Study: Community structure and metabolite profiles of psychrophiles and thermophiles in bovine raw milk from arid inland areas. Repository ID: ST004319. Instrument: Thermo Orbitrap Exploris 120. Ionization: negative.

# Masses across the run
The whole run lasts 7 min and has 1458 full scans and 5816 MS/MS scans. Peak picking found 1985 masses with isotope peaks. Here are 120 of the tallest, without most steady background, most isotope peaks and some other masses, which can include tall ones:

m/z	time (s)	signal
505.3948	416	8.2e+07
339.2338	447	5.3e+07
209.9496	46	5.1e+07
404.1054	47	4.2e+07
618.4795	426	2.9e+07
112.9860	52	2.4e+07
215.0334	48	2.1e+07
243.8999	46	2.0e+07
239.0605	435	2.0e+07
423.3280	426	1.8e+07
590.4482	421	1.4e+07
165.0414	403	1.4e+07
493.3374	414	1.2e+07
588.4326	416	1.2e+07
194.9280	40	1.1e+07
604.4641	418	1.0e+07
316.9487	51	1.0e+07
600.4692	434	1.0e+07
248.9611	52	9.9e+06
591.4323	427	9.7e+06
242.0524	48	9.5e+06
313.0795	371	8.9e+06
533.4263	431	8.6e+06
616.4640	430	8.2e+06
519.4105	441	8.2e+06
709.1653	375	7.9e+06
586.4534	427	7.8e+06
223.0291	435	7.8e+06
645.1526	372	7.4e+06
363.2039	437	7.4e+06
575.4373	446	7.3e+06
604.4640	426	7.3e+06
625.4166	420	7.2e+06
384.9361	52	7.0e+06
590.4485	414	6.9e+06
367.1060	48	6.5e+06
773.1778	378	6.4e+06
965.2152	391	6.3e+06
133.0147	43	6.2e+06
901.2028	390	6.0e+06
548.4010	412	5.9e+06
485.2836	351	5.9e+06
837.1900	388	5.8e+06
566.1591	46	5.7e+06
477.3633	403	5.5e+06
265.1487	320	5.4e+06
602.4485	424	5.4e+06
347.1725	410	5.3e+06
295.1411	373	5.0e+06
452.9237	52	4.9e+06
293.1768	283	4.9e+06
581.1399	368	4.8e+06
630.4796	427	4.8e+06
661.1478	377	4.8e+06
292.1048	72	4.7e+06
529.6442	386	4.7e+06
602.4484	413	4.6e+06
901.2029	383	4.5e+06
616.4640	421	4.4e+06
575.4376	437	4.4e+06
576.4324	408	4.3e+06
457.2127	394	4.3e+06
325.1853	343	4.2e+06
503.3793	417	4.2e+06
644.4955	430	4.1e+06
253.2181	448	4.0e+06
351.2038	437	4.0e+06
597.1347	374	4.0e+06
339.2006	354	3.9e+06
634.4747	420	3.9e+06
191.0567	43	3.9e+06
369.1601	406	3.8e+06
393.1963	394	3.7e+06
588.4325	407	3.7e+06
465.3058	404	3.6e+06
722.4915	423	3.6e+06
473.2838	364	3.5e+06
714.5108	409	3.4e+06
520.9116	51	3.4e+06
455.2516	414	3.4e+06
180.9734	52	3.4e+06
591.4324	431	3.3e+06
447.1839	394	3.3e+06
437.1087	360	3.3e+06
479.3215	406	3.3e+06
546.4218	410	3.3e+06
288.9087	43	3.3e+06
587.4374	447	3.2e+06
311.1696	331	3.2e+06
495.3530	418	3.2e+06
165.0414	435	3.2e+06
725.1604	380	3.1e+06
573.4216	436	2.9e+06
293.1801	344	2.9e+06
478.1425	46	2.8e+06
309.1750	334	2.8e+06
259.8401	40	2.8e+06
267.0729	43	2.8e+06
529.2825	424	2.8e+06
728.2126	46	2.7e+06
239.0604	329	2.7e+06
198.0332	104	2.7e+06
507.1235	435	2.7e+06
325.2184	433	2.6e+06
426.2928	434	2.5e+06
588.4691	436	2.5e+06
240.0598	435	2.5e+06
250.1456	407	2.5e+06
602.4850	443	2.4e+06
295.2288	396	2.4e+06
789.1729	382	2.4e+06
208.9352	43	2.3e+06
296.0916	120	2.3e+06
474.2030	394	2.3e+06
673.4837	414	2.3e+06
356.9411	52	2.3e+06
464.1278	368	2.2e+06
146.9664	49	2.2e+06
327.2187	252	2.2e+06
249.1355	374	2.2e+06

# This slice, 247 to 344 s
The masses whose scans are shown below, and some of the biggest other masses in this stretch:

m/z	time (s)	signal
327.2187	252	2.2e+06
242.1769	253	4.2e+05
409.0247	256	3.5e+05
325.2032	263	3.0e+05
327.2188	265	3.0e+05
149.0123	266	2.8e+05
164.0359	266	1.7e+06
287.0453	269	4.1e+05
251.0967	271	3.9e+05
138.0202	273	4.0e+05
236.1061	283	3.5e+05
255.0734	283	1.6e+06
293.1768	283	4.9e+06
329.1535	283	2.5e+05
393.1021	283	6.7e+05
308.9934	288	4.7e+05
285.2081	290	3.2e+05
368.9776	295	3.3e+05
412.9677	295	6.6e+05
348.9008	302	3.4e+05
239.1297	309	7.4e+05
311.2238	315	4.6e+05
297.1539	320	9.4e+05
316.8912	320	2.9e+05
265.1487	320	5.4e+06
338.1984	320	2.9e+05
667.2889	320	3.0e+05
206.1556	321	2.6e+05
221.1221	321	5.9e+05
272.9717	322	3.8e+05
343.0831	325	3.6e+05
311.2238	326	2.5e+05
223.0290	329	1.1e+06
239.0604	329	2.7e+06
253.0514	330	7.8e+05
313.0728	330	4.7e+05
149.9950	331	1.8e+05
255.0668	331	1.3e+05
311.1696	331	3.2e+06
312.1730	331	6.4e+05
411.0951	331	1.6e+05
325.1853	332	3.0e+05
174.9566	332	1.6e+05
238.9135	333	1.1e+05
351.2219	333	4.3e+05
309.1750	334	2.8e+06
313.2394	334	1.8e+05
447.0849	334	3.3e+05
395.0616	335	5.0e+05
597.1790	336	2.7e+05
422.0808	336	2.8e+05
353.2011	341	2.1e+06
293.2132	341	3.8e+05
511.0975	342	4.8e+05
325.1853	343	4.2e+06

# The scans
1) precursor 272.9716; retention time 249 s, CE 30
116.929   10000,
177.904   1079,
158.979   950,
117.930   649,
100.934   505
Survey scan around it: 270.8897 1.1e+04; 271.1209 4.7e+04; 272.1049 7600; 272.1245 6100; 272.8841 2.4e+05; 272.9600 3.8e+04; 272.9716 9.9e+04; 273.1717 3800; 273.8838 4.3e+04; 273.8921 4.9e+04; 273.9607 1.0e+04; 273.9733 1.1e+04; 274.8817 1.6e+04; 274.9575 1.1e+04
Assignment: Reads as inorganic or metal-containing ion. The spectrum may be mixed.

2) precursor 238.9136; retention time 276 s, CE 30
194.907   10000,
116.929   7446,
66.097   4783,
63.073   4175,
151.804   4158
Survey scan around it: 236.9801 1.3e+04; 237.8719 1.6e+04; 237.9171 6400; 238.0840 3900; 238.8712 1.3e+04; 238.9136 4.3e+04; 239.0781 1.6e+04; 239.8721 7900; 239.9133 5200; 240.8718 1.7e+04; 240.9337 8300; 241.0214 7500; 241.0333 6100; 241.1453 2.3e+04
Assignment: Reads as inorganic or metal-containing ion.

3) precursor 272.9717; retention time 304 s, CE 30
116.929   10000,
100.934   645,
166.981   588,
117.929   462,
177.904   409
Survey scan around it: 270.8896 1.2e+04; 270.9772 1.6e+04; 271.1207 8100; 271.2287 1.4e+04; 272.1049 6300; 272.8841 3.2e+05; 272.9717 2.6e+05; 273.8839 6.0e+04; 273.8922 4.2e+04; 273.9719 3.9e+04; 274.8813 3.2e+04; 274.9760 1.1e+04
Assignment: Reads as inorganic or metal-containing ion. The spectrum may be mixed.

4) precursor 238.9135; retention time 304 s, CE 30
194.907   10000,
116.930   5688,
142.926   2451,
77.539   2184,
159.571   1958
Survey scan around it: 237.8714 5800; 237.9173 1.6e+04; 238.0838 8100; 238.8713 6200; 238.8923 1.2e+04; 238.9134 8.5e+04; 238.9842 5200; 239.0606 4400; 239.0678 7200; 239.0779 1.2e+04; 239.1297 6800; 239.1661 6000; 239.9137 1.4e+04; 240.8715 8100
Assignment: Reads as inorganic or metal-containing ion. A better scan would help confirm this.

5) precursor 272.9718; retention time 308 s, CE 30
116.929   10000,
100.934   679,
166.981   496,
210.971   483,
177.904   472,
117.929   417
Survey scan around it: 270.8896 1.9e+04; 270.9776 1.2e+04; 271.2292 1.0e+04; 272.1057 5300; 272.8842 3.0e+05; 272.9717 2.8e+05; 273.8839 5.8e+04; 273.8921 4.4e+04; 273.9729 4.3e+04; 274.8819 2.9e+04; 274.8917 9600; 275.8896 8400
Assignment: Reads as inorganic or metal-containing ion. The spectrum may be mixed.

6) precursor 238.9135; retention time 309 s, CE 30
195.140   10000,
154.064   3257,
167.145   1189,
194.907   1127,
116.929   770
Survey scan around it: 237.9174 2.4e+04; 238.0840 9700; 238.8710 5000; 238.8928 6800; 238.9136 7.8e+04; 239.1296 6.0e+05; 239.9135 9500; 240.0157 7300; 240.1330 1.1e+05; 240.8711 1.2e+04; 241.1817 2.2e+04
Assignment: Reads as inorganic or metal-containing ion. A better scan would help confirm this. The spectrum may be mixed.

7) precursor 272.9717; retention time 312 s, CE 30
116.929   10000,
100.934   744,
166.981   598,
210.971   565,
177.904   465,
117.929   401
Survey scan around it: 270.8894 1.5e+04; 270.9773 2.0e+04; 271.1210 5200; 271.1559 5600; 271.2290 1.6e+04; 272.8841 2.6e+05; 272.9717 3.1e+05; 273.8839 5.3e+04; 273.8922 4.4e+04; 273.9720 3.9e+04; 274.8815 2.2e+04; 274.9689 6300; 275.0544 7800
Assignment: Reads as inorganic or metal-containing ion.

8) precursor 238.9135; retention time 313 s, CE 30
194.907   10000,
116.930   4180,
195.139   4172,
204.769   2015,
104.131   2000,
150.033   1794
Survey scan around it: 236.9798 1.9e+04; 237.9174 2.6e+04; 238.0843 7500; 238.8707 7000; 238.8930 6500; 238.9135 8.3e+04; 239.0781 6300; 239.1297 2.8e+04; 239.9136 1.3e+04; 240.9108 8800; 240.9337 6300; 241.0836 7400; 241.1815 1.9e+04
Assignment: Reads as inorganic or metal-containing ion.

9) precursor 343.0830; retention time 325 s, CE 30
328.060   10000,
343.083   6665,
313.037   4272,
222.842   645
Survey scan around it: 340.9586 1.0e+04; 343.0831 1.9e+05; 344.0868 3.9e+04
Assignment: Ion C18H15O7-, likely [M-H]- of C18H16O7; structure open.
Fragment ions: 313.037 = C16H9O7- loss of C2H6 | 328.060 = C17H12O7-• | 343.083 = precursor

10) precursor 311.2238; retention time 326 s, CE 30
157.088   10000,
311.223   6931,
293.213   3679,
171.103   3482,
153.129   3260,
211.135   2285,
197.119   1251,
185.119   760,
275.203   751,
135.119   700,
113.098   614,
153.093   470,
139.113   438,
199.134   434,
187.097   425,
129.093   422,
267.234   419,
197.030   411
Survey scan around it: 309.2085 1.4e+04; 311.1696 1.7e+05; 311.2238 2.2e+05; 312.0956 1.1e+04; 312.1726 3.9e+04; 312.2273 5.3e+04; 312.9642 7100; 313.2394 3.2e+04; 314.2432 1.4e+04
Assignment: Ion C18H31O4-, likely [M-H]- of C18H32O4; structure open. Likely class: Fatty Acyls.
Fragment ions: 113.098 = C7H13O- | 129.093 = C7H13O2- | 135.119 = C10H15- | 139.113 = C9H15O- | 153.093 = C9H13O2- | 153.129 = C10H17O- | 157.088 = C8H13O3- | 171.103 = C9H15O3- | 185.119 = C10H17O3- | 187.097 = C9H15O4- | 197.119 = C11H17O3- | 199.134 = C11H19O3- | 211.135 = C12H19O3- | 267.234 = C17H31O2- loss of CO2 | 275.203 = C18H27O2- loss of 2 H2O | 293.213 = C18H29O3- loss of H2O | 311.223 = precursor

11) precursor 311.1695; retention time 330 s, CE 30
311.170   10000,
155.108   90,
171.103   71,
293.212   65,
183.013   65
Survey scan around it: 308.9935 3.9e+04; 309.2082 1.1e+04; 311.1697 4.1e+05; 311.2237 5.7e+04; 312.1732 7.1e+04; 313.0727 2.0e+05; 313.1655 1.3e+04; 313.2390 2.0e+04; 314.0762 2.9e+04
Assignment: Tentative composition C17H27O3S-.
Structure candidates for C17H28O3S [M-H]-, most likely first: 4-undecylbenzenesulfonic acid, CCCCCCCCCCCc1ccc(S(=O)(=O)O)cc1, p=0.22 | something else, p=0.78
Fragment ions: 155.108 = C9H15O2- | 171.103 = C9H15O3- | 183.013 = C8H7O3S- | 311.170 = precursor

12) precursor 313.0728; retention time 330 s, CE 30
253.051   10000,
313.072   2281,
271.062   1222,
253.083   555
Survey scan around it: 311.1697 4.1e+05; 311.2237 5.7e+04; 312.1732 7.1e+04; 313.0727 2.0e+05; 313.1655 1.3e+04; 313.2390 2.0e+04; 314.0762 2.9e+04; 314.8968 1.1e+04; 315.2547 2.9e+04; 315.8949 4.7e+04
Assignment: The ion is C17H13O6-.
Fragment ions: 253.051 = C15H9O4- loss of C2H4O2 | 271.062 = C15H11O5- loss of C2H2O | 313.072 = precursor

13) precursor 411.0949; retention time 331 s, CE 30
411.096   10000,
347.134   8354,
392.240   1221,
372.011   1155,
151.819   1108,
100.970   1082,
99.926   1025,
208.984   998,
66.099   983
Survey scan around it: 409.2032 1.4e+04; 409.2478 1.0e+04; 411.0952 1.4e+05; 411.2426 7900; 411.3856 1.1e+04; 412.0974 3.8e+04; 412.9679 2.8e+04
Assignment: Candidate ion formulas, none certain: C20H16FN4O3S-, score 0.53; C22H20ClN2O2S-, score 0.46. Top candidate: [M-H]- of C20H17FN4O3S. Assuming C20H16FN4O3S-: fragments: 347.134 C20H16FN4O-, 100.970 C3HO2S-. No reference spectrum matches.

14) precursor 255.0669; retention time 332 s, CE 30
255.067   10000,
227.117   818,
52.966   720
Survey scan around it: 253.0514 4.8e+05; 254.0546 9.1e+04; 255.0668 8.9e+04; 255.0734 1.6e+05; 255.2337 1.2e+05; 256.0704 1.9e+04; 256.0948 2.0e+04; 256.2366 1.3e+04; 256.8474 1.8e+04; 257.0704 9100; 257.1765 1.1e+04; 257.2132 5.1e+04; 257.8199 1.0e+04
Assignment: Tentative composition C15H11O4-. Another ion of the same compound would help confirm this. The spectrum may be mixed.

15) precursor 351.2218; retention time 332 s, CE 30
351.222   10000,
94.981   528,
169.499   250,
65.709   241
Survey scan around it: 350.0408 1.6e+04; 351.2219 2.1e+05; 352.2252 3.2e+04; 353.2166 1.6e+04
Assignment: Tentative composition C17H35O5S-. Another ion of the same compound would help confirm this.
Fragment ions: 94.981 = CH3O3S- | 351.222 = precursor

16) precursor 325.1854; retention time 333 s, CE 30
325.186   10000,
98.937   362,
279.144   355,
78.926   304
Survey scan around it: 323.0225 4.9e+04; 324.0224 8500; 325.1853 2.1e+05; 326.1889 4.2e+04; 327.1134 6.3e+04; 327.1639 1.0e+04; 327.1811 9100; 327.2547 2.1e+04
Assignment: Tentative composition C18H29O3S-.

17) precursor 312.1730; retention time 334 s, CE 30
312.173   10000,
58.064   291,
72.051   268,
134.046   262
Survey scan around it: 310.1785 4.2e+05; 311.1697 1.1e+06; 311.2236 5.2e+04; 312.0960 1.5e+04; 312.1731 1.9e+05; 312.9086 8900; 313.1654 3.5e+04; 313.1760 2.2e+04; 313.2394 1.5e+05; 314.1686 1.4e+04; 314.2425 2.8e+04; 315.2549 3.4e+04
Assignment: Tentative composition C16H27NO3P-. May be an in-source fragment.

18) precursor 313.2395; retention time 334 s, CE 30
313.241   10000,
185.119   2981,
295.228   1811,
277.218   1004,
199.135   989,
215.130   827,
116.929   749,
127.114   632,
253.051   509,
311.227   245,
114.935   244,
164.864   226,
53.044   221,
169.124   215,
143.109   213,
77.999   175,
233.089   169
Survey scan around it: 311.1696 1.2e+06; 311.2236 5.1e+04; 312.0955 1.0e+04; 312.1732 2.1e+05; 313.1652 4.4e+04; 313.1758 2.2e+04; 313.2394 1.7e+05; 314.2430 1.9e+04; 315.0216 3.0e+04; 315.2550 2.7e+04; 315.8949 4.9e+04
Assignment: Ion C18H33O4-, likely [M-H]- of C18H34O4; structure open.
Structure candidates for C18H34O4 [M-H]-, most likely first: CCCCCCC1OC1C(O)CCCCCCCCC(=O)O (in silico), p=0.15 | 8-[3-(1-hydroxyoctyl)oxiran-2-yl]octanoic acid, CCCCCCCC(O)C1OC1CCCCCCCC(=O)O, p=0.03 | something else, p=0.82
Fragment ions: 127.114 = C8H15O- | 169.124 = C10H17O2- | 185.119 = C10H17O3- | 199.135 = C11H19O3- | 215.130 = C11H19O4- loss of C7H14 | 277.218 = C18H29O2- loss of 2 H2O | 295.228 = C18H31O3- loss of H2O | 313.241 = precursor

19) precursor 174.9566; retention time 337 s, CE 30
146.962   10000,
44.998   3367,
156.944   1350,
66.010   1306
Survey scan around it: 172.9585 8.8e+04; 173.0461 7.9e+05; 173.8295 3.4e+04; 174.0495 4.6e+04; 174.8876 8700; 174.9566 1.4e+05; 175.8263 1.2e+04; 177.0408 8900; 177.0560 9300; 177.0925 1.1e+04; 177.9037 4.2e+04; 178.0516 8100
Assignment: Reads as inorganic or metal-containing ion. A better scan would help confirm this.

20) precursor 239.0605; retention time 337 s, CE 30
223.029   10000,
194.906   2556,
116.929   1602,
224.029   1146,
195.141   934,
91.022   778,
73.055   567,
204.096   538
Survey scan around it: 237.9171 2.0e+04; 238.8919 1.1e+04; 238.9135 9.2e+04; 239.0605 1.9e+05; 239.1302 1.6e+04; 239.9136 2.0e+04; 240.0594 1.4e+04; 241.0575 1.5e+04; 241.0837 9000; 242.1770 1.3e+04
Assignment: Candidate ion formulas, none certain: C8H15O6S-, score 0.37. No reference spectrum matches.

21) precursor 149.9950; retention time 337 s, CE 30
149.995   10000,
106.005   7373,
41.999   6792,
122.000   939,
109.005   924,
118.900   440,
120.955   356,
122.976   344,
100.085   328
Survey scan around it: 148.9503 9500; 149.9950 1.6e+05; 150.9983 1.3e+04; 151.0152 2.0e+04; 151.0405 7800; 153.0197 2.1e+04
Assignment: Ion C5N3O3-, likely [M-H]- of C5HN3O3; structure open.
Structure candidates for C5HN3O3 [M-H]-, most likely first: [1,3]oxazolo[5,4-d]pyrimidine-2,5-dione, O=C1N=CC2=NC(=O)OC2=N1, p=0.16 | pyrrolo[3,4-d]imidazole-2,4,6-trione, O=c1nc2c(=O)[nH]c(=O)c-2n1, p=0.06 | something else, p=0.78
Fragment ions: 106.005 = C4N3O- loss of CO2 | 122.000 = C4N3O2- loss of CO | 149.995 = precursor

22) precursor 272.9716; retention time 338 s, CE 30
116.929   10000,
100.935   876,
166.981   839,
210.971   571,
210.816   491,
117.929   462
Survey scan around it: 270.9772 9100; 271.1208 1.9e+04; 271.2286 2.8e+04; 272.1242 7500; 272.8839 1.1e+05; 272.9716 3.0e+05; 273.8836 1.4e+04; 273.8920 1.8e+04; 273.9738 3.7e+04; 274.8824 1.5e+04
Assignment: Reads as inorganic or metal-containing ion.

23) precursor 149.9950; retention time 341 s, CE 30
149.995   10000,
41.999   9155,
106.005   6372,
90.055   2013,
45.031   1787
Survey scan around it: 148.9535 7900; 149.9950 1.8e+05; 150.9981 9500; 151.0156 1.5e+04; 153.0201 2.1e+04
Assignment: Tentative composition C5N3O3-.

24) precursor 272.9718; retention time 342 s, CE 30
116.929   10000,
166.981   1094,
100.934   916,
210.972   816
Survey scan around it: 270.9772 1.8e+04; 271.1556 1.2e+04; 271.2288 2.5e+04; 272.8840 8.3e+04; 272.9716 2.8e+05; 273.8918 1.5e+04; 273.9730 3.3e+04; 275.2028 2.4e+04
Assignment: Reads as inorganic or metal-containing ion.

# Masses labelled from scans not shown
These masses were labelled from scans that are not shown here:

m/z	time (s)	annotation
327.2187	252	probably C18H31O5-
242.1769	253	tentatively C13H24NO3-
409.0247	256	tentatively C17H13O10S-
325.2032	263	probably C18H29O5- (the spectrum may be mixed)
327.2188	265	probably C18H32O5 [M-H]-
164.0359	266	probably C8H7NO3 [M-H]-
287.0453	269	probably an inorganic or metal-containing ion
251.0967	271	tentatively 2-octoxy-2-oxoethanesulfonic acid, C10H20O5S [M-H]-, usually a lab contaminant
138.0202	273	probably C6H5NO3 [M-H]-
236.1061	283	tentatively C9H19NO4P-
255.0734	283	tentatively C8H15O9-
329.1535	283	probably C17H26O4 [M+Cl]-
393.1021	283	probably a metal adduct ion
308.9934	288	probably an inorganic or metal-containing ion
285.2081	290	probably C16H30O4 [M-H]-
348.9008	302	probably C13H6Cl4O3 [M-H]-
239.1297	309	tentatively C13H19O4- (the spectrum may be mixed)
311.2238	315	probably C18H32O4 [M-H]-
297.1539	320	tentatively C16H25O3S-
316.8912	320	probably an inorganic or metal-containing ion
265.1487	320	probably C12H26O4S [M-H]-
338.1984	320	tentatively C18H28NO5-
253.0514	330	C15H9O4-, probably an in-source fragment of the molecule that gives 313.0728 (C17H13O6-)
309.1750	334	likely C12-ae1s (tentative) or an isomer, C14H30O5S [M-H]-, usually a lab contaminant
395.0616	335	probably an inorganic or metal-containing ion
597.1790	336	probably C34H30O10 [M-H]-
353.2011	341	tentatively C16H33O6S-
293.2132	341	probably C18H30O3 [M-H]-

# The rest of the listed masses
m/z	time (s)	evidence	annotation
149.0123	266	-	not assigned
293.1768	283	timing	probably [M-H]- of the molecule that gives 329.1535 (C17H26O4)
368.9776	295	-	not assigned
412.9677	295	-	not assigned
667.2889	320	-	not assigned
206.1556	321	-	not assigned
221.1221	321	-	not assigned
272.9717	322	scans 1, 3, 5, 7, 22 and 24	probably an inorganic or metal-containing ion
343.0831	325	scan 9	probably C18H16O7 [M-H]-
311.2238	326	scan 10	probably C18H32O4 [M-H]-
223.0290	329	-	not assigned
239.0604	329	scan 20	not assigned
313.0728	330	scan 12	C17H13O6-
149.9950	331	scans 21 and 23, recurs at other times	probably C5HN3O3 [M-H]- (perhaps background, or a peak's tail)
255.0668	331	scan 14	tentatively C15H11O4- (the spectrum may be mixed)
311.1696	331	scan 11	tentatively C17H27O3S-
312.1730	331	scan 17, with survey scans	probably an isotope peak of 311.1696, and not the ion that its scan alone suggests
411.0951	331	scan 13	not assigned
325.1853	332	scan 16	tentatively C18H29O3S-
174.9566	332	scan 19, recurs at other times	probably an inorganic or metal-containing ion (perhaps background, or a peak's tail)
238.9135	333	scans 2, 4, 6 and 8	probably an inorganic or metal-containing ion
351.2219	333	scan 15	tentatively C17H35O5S-
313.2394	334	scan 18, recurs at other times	probably C18H34O4 [M-H]- (perhaps background, or a peak's tail)
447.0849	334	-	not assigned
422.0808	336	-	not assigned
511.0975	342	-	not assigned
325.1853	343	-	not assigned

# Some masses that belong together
- At 283 s, 2 masses probably come from one molecule, C17H26O4: 329.1535 [M+Cl]- and 293.1768 [M-H]-.